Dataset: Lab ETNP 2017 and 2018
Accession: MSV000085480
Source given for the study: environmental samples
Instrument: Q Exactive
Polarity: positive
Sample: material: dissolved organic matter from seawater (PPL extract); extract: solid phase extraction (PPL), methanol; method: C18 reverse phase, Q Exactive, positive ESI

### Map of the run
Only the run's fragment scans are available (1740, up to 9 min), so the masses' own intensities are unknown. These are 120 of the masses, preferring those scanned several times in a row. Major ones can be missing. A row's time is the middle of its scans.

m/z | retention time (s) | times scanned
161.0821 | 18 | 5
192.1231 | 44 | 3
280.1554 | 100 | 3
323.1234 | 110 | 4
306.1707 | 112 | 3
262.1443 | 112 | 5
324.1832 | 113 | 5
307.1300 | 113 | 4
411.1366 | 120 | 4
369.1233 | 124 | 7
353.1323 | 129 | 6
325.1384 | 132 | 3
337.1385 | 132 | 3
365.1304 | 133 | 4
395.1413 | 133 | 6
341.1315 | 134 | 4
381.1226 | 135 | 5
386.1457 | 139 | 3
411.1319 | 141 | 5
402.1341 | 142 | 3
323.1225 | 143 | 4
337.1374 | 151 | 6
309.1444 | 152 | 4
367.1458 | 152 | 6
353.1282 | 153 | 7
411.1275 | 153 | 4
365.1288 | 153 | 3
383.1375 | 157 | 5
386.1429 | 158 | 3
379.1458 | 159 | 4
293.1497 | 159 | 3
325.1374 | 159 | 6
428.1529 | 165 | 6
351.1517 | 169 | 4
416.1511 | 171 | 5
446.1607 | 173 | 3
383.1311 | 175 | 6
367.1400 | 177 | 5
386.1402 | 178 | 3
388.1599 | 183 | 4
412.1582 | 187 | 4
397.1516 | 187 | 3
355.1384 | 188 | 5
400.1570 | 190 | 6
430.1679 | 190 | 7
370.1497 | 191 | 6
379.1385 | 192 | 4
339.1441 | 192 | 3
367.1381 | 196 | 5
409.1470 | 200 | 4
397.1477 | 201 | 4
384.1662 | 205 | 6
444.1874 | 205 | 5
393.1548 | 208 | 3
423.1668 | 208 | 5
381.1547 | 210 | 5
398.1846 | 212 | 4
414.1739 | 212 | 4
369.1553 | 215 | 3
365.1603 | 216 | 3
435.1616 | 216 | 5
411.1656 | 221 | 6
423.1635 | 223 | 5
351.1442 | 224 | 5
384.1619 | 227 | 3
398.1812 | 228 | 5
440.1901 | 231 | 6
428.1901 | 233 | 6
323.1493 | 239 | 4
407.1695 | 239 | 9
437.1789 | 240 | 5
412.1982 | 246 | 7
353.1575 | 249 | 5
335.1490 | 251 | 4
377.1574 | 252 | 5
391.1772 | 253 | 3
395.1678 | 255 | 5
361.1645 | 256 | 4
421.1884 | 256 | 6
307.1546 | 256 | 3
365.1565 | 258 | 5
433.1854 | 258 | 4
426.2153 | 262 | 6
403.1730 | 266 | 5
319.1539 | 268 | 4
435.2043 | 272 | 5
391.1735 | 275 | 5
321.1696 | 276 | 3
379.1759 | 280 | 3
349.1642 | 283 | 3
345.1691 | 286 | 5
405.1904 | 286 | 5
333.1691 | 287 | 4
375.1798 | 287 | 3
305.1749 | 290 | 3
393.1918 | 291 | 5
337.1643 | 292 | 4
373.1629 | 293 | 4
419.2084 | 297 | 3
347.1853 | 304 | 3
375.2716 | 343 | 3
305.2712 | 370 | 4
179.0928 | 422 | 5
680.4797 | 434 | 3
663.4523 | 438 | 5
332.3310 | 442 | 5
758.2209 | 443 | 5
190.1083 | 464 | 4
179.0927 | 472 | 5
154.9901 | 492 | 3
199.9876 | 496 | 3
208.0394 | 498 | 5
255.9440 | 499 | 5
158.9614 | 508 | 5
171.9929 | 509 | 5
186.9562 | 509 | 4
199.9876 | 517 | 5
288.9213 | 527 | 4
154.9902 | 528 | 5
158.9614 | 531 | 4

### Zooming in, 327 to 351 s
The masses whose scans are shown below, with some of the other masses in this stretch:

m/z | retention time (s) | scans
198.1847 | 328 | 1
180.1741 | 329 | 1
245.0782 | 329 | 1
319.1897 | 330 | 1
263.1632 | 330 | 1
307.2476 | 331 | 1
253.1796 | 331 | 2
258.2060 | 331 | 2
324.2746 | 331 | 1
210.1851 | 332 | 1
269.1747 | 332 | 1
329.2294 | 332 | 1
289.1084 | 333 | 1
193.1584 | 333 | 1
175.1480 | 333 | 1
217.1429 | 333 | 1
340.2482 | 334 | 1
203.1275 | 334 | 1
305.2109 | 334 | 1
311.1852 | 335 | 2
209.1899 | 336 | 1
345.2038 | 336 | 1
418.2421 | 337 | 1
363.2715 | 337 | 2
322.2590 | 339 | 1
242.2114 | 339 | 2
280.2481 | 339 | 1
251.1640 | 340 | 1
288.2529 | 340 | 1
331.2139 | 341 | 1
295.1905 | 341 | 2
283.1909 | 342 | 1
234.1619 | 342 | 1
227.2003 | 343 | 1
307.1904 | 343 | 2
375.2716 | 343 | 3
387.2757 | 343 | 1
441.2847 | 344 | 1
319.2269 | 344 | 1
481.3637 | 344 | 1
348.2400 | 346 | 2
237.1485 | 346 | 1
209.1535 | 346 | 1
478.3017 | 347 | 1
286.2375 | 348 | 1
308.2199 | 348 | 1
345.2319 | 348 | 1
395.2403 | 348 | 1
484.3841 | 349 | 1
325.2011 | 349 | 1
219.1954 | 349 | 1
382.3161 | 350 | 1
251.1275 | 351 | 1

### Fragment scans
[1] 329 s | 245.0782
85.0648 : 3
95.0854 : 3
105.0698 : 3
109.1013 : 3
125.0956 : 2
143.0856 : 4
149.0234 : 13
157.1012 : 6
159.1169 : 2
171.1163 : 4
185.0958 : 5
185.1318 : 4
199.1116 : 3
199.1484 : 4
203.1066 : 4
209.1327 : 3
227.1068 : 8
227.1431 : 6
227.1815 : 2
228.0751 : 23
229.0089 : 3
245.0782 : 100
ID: Tentative composition C12H14NaO4+.
Fragment ions:
- m/z 245.0782 C12H14NaO4+ precursor
- m/z 228.0751 C12H13NaO3+•
- m/z 149.0234 C8H5O3+
- m/z 143.0856 C11H11+
- m/z 125.0956 C8H13O+
- m/z 109.1013 C8H13+
- m/z 105.0698 C8H9+
- m/z 95.0854 C7H11+
- m/z 85.0648 C5H9O+

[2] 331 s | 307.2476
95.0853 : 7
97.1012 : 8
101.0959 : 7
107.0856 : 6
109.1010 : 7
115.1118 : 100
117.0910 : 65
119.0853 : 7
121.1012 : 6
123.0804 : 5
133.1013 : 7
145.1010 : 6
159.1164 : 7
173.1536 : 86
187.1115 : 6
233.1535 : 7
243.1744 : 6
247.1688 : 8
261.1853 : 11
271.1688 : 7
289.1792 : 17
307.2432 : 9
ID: C16H35O5+; most likely C16H34O5 as [M+H]+. No structure assigned. Class: Organooxygen compounds.
Fragment ions:
- m/z 173.1536 C10H21O2+
- m/z 159.1164 C12H15+
- m/z 145.1010 C11H13+
- m/z 133.1013 C10H13+
- m/z 123.0804 C8H11O+
- m/z 121.1012 C9H13+
- m/z 119.0853 C9H11+
- m/z 117.0910 C6H13O2+
- m/z 115.1118 C7H15O+
- m/z 109.1010 C8H13+
- m/z 107.0856 C8H11+
- m/z 101.0959 C6H13O+
- m/z 97.1012 C7H13+
- m/z 95.0853 C7H11+

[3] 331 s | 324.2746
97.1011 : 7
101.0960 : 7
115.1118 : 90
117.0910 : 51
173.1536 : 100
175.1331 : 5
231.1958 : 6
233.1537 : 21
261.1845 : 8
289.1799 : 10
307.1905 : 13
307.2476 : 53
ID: Comes out with scan 2, and together they fit one molecule, C16H34O5, as [M+H]+ there and [M+NH4]+ here. The ion is then C16H38NO5+.
Fragment ions:
- m/z 307.2476 C16H35O5+
- m/z 231.1958 C13H27O3+
- m/z 175.1331 C9H19O3+
- m/z 173.1536 C10H21O2+
- m/z 117.0910 C6H13O2+
- m/z 115.1118 C7H15O+
- m/z 101.0960 C6H13O+
- m/z 97.1011 C7H13+
Ranked candidates for C16H34O5 [M+NH4]+:
- CCCCOCC(C)OCC(C)OCC(C)OCC(C)O 0.45
- 3-[3-[3-(3-butoxypropoxy)propoxy]propoxy]propan-1-ol, CCCCOCCCOCCCOCCCOCCCO 0.16
- 2-[2-[2-(2-butoxypropoxy)propoxy]propoxy]propan-1-ol, CCCCOC(C)COC(C)COC(C)COC(C)CO 0.04
- something else 0.35

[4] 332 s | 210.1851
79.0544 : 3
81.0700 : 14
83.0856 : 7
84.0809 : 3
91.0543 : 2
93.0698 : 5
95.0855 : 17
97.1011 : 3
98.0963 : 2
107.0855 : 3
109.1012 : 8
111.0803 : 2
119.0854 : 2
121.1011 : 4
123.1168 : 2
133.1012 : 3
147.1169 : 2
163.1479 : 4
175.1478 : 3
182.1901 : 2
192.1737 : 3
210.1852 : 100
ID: The ion is C13H24NO+.
Fragment ions:
- m/z 210.1852 C13H24NO+ precursor
- m/z 182.1901 C12H24N+
- m/z 175.1478 C13H19+
- m/z 163.1479 C12H19+
- m/z 147.1169 C11H15+
- m/z 133.1012 C10H13+
- m/z 123.1168 C9H15+
- m/z 121.1011 C9H13+
- m/z 111.0803 C7H11O+
- m/z 109.1012 C8H13+
- m/z 107.0855 C8H11+
- m/z 98.0963 C6H12N+
- m/z 97.1011 C7H13+
- m/z 95.0855 C7H11+
- m/z 93.0698 C7H9+
- m/z 91.0543 C7H7+
- m/z 84.0809 C5H10N+
- m/z 83.0856 C6H11+
- m/z 81.0700 C6H9+
- m/z 79.0544 C6H7+

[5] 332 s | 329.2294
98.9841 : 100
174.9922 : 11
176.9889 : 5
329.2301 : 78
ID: Appears at about the same time as scan 2, and the two masses fit one molecule, C16H34O5, as [M+H]+ there and [M+Na]+ here. So this ion is probably C16H34NaO5+.

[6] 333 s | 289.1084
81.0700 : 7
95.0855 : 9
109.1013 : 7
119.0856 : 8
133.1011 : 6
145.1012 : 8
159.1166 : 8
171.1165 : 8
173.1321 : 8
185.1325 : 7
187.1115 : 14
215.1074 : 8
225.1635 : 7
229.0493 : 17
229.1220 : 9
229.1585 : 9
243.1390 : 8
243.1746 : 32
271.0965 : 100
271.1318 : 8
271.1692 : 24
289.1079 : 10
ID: The ion is C16H17O5+.
Fragment ions:
- m/z 289.1079 C16H17O5+ precursor
- m/z 271.0965 C16H15O4+
- m/z 229.0493 C13H9O4+
- m/z 215.1074 C14H15O2+
- m/z 187.1115 C13H15O+
- m/z 173.1321 C13H17+
- m/z 171.1165 C13H15+
- m/z 159.1166 C12H15+
- m/z 145.1012 C11H13+
- m/z 133.1011 C10H13+
- m/z 119.0856 C9H11+
- m/z 109.1013 C8H13+
- m/z 95.0855 C7H11+
- m/z 81.0700 C6H9+

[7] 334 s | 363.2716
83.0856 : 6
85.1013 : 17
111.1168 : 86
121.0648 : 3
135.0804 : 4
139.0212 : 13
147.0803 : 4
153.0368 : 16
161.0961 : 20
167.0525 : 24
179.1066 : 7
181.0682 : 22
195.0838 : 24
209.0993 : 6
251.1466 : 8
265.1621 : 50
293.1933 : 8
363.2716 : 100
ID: Tentative composition C23H39OS+.
Fragment ions:
- m/z 363.2716 C23H39OS+ precursor
- m/z 293.1933 C18H29OS+
- m/z 265.1621 C16H25OS+
- m/z 251.1466 C15H23OS+
- m/z 209.0993 C12H17OS+
- m/z 195.0838 C11H15OS+
- m/z 181.0682 C10H13OS+
- m/z 167.0525 C9H11OS+
- m/z 161.0961 C11H13O+
- m/z 153.0368 C8H9OS+
- m/z 147.0803 C10H11O+
- m/z 139.0212 C7H7OS+
- m/z 135.0804 C9H11O+
- m/z 121.0648 C8H9O+
- m/z 111.1168 C8H15+
- m/z 85.1013 C6H13+
- m/z 83.0856 C6H11+

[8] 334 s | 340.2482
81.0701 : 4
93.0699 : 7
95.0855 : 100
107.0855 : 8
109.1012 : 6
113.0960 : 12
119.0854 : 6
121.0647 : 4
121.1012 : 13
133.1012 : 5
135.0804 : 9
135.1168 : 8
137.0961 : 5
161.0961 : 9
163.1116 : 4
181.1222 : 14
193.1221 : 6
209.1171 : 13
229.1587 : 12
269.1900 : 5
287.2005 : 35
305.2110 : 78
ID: The ion is C19H34NO4+.
Fragment ions:
- m/z 305.2110 C19H29O3+
- m/z 287.2005 C19H27O2+
- m/z 269.1900 C19H25O+
- m/z 229.1587 C16H21O+
- m/z 209.1171 C12H17O3+
- m/z 193.1221 C12H17O2+
- m/z 181.1222 C11H17O2+
- m/z 163.1116 C11H15O+
- m/z 161.0961 C11H13O+
- m/z 137.0961 C9H13O+
- m/z 135.1168 C10H15+
- m/z 135.0804 C9H11O+
- m/z 133.1012 C10H13+
- m/z 121.1012 C9H13+
- m/z 121.0647 C8H9O+
- m/z 119.0854 C9H11+
- m/z 113.0960 C7H13O+
- m/z 109.1012 C8H13+
- m/z 107.0855 C8H11+
- m/z 95.0855 C7H11+
- m/z 93.0699 C7H9+
- m/z 81.0701 C6H9+

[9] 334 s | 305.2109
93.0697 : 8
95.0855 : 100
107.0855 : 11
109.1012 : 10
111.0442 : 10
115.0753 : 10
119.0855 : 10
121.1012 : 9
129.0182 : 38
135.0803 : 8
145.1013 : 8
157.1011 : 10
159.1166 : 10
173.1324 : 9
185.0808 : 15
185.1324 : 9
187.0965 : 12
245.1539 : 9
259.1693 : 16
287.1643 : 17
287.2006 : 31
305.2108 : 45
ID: The ion is C19H29O3+.
Fragment ions:
- m/z 305.2108 C19H29O3+ precursor
- m/z 287.2006 C19H27O2+
- m/z 259.1693 C17H23O2+
- m/z 245.1539 C16H21O2+
- m/z 185.1324 C14H17+
- m/z 173.1324 C13H17+
- m/z 159.1166 C12H15+
- m/z 157.1011 C12H13+
- m/z 145.1013 C11H13+
- m/z 135.0803 C9H11O+
- m/z 121.1012 C9H13+
- m/z 119.0855 C9H11+
- m/z 115.0753 C6H11O2+
- m/z 111.0442 C6H7O2+
- m/z 109.1012 C8H13+
- m/z 107.0855 C8H11+
- m/z 95.0855 C7H11+
- m/z 93.0697 C7H9+

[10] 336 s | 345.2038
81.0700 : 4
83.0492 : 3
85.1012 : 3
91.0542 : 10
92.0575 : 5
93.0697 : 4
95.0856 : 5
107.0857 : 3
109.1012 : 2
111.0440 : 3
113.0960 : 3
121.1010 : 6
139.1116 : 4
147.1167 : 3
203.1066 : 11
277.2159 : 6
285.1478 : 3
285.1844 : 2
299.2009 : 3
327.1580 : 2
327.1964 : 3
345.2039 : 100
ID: Appears at about the same time as scan 2, and the two masses fit one molecule, C16H34O5, as [M+H]+ there and [M+K]+ here. From this scan alone: C19H30NaO4+; most likely C19H30O4 as [M+Na]+. No structure assigned. Another ion of the same compound would help confirm this.
Fragment ions:
- m/z 345.2039 C19H30NaO4+ precursor
- m/z 285.1844 C19H25O2+
- m/z 277.2159 C18H29O2+
- m/z 203.1066 C13H15O2+
- m/z 147.1167 C11H15+
- m/z 139.1116 C9H15O+
- m/z 121.1010 C9H13+
- m/z 113.0960 C7H13O+
- m/z 111.0440 C6H7O2+
- m/z 109.1012 C8H13+
- m/z 107.0857 C8H11+
- m/z 95.0856 C7H11+
- m/z 93.0697 C7H9+
- m/z 91.0542 C7H7+
- m/z 85.1012 C6H13+
- m/z 83.0492 C5H7O+
- m/z 81.0700 C6H9+

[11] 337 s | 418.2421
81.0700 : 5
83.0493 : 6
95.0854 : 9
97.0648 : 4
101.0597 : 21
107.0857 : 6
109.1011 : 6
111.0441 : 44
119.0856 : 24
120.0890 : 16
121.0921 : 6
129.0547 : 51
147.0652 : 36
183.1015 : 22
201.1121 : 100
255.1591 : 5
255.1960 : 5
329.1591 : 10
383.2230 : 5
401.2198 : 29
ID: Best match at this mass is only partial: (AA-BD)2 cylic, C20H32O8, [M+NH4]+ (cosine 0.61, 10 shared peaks). Tentative formulas, best first: C20H36NO8+ 0.11. Small ions: 147.0652 C6H11O4+, 129.0547 C6H9O3+, 119.0856 C9H11+, 111.0441 C6H7O2+, 109.1011 C8H13+, 107.0857 C8H11+, 101.0597 C5H9O2+, 95.0854 C7H11+, 83.0493 C5H7O+.

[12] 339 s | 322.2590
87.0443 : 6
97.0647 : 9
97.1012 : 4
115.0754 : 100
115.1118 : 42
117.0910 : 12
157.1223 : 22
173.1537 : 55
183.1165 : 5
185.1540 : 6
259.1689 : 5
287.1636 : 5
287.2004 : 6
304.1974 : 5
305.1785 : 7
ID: C16H36NO5+; most likely C16H32O5 as [M+NH4]+. No structure assigned.
Fragment ions:
- m/z 173.1537 C10H21O2+
- m/z 157.1223 C9H17O2+
- m/z 117.0910 C6H13O2+
- m/z 115.1118 C7H15O+
- m/z 115.0754 C6H11O2+
- m/z 97.1012 C7H13+
- m/z 97.0647 C6H9O+
- m/z 87.0443 C4H7O2+

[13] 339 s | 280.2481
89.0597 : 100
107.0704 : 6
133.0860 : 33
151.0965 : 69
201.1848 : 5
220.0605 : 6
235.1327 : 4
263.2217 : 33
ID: [M+NH4]+ of C14H30O4; a weak lead is 2-[2-(2-octoxyethoxy)ethoxy]ethanol, CCCCCCCCOCCOCCOCCO or something close to it. Class: Organooxygen compounds.
Fragment ions:
- m/z 263.2217 C14H31O4+
- m/z 201.1848 C12H25O2+
- m/z 151.0965 C6H15O4+
- m/z 107.0704 C4H11O3+
Ranked candidates for C14H30O4 [M+NH4]+:
- 2-[2-(2-octoxyethoxy)ethoxy]ethanol, CCCCCCCCOCCOCCOCCO 0.43
- something else 0.57

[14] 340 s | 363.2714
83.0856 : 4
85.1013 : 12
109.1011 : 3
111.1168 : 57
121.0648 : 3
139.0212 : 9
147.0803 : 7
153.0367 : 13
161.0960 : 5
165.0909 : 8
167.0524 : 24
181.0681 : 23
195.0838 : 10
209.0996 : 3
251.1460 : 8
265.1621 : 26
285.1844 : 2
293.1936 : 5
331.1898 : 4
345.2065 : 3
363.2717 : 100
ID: Tentative composition C23H39OS+.
Fragment ions:
- m/z 363.2717 C23H39OS+ precursor
- m/z 293.1936 C18H29OS+
- m/z 265.1621 C16H25OS+
- m/z 251.1460 C15H23OS+
- m/z 209.0996 C12H17OS+
- m/z 195.0838 C11H15OS+
- m/z 181.0681 C10H13OS+
- m/z 167.0524 C9H11OS+
- m/z 161.0960 C11H13O+
- m/z 153.0367 C8H9OS+
- m/z 147.0803 C10H11O+
- m/z 139.0212 C7H7OS+
- m/z 121.0648 C8H9O+
- m/z 111.1168 C8H15+
- m/z 109.1011 C8H13+
- m/z 85.1013 C6H13+
- m/z 83.0856 C6H11+

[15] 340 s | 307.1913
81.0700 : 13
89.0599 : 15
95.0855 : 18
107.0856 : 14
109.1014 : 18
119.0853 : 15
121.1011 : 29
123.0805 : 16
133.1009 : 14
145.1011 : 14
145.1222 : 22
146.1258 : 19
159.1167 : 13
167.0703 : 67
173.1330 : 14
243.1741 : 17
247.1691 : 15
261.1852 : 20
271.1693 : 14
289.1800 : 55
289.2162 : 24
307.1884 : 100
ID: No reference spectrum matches. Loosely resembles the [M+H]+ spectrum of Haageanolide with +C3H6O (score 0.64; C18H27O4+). Tentative formulas, best first: C18H27O4+ 0.83. Assuming C18H27O4+: fragments: 289.1800 C18H25O3+, 271.1693 C18H23O2+, 261.1852 C17H25O2+, 247.1691 C16H23O2+, 243.1741 C17H23O+, 173.1330 C13H17+, 167.0703 C9H11O3+, 159.1167 C12H15+, 145.1222 C8H17O2+, 145.1011 C11H13+, 133.1009 C10H13+, 123.0805 C8H11O+, 121.1011 C9H13+, 119.0853 C9H11+, 109.1014 C8H13+, 107.0856 C8H11+, 95.0855 C7H11+, 81.0700 C6H9+. Precursor loses H2O to 289.1800, 2 H2O to 271.1693, CH2O2 to 261.1852.

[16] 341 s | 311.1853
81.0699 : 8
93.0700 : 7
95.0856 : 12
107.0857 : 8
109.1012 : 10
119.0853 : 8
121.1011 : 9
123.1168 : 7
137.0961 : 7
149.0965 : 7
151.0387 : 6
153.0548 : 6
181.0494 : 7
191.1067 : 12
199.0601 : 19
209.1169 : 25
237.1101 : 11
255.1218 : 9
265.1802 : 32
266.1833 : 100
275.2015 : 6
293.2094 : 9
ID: The ion is C17H27O5+. A better scan would help confirm this.

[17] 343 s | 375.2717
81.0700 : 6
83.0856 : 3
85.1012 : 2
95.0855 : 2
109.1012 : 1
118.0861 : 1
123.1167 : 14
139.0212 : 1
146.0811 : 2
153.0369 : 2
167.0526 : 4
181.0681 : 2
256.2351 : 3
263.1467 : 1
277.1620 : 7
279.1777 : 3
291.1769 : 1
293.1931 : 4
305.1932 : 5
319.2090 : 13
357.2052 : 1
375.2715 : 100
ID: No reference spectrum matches. Formula: undetermined. Precursor loses C4H8 to 319.2090. Small ions: 146.0811 C6H12NO3+, 123.1167 C9H15+, 118.0861 C5H12NO2+, 109.1012 C8H13+, 95.0855 C7H11+, 85.1012 C6H13+, 83.0856 C6H11+, 81.0700 C6H9+.

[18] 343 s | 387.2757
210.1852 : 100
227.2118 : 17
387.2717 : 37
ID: Formula only (level 4): C22H34N4O2, [M+H]+.
Fragment ions:
- m/z 387.2717 C22H35N4O2+ precursor
- m/z 227.2118 C13H27N2O+
- m/z 210.1852 C13H24NO+

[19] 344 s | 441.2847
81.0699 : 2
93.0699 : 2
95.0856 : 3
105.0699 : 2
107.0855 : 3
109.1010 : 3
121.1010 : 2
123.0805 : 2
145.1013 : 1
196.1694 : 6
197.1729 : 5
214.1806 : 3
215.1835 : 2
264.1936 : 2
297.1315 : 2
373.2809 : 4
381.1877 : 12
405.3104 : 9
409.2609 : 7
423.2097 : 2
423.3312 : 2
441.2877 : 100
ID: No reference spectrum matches. Formula: undetermined. Small ions: 145.1013 C11H13+, 123.0805 C8H11O+, 121.1010 C9H13+, 109.1010 C8H13+, 107.0855 C8H11+, 105.0699 C8H9+, 95.0856 C7H11+, 93.0699 C7H9+, 81.0699 C6H9+.

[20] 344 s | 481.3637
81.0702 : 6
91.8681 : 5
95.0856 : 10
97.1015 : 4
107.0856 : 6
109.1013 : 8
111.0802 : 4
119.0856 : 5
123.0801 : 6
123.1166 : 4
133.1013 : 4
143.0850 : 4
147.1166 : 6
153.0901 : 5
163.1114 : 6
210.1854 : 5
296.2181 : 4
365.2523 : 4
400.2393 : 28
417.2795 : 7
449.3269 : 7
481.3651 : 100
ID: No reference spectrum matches. Formula: undetermined. Small ions: 163.1114 C11H15O+, 147.1166 C11H15+, 143.0850 C11H11+, 133.1013 C10H13+, 123.1166 C9H15+, 123.0801 C8H11O+, 119.0856 C9H11+, 111.0802 C7H11O+, 109.1013 C8H13+, 107.0856 C8H11+, 97.1015 C7H13+, 95.0856 C7H11+, 81.0702 C6H9+.

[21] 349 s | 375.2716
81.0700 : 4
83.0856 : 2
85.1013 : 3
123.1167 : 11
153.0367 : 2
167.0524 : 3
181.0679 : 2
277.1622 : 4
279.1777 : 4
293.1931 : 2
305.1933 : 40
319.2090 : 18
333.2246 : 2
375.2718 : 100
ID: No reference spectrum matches. Tentative formulas, best first: C24H39OS+ 0.41. Precursor loses C4H8 to 319.2090. Small ions: 123.1167 C9H15+, 85.1013 C6H13+, 81.0700 C6H9+.

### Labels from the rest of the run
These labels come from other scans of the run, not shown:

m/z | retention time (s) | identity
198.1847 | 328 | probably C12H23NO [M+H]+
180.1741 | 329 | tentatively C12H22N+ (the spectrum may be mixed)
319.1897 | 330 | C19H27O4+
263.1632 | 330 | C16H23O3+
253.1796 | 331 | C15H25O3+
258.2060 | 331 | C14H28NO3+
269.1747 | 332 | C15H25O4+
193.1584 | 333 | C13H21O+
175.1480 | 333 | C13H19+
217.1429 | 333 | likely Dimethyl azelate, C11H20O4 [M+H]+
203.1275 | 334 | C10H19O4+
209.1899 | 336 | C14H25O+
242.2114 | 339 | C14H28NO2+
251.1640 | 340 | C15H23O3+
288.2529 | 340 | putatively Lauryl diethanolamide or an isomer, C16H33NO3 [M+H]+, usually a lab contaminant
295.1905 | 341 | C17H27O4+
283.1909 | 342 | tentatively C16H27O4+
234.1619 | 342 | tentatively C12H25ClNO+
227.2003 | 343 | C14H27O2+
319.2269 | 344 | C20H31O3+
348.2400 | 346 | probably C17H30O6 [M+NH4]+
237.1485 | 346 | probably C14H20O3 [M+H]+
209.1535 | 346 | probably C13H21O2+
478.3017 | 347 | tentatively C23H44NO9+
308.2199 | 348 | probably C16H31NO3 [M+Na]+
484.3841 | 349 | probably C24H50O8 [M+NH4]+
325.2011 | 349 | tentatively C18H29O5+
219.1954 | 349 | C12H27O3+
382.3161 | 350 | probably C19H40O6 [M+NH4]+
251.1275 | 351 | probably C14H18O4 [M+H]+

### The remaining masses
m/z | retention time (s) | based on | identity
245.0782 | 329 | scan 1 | tentatively C12H14NaO4+
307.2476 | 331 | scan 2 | probably C16H34O5 [M+H]+
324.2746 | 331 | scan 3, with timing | probably [M+NH4]+ of the molecule that gives 307.2476 (C16H34O5)
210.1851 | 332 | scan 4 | C13H24NO+
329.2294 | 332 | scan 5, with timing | probably [M+Na]+ of the molecule that gives 307.2476 (C16H34O5)
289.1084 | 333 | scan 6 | C16H17O5+
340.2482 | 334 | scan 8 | C19H34NO4+
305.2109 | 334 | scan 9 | C19H29O3+
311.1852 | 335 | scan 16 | probably C17H27O5+
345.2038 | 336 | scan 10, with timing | probably C19H30O4 [M+Na]+, though it may just be [M+K]+ of the molecule that gives 307.2476 (C16H34O5)
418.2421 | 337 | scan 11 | no label
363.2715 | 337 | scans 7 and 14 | tentatively C23H39OS+
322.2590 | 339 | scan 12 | probably C16H32O5 [M+NH4]+
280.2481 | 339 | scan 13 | tentatively 2-[2-(2-octoxyethoxy)ethoxy]ethanol or an isomer, C14H30O4 [M+NH4]+, usually a lab contaminant
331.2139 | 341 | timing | probably [M+H]+ of the molecule that gives 348.2400 (C17H30O6)
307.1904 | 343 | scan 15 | no label
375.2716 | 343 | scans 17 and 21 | no label
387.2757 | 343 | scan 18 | probably C22H34N4O2 [M+H]+
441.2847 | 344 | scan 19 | no label
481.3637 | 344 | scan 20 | no label
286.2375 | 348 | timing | probably [M+H]+ of the molecule that gives 308.2199 (C16H31NO3)
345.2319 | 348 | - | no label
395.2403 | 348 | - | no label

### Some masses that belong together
- At 331 s, 3 masses probably come from one molecule, C16H34O5: 307.2476 [M+H]+, 329.2294 [M+Na]+ and 324.2746 [M+NH4]+.
- At 346 s, 2 masses probably come from one molecule, C17H30O6: 348.2400 [M+NH4]+ and 331.2139 [M+H]+.
- At 348 s, 2 masses probably come from one molecule, C16H31NO3: 308.2199 [M+Na]+ and 286.2375 [M+H]+.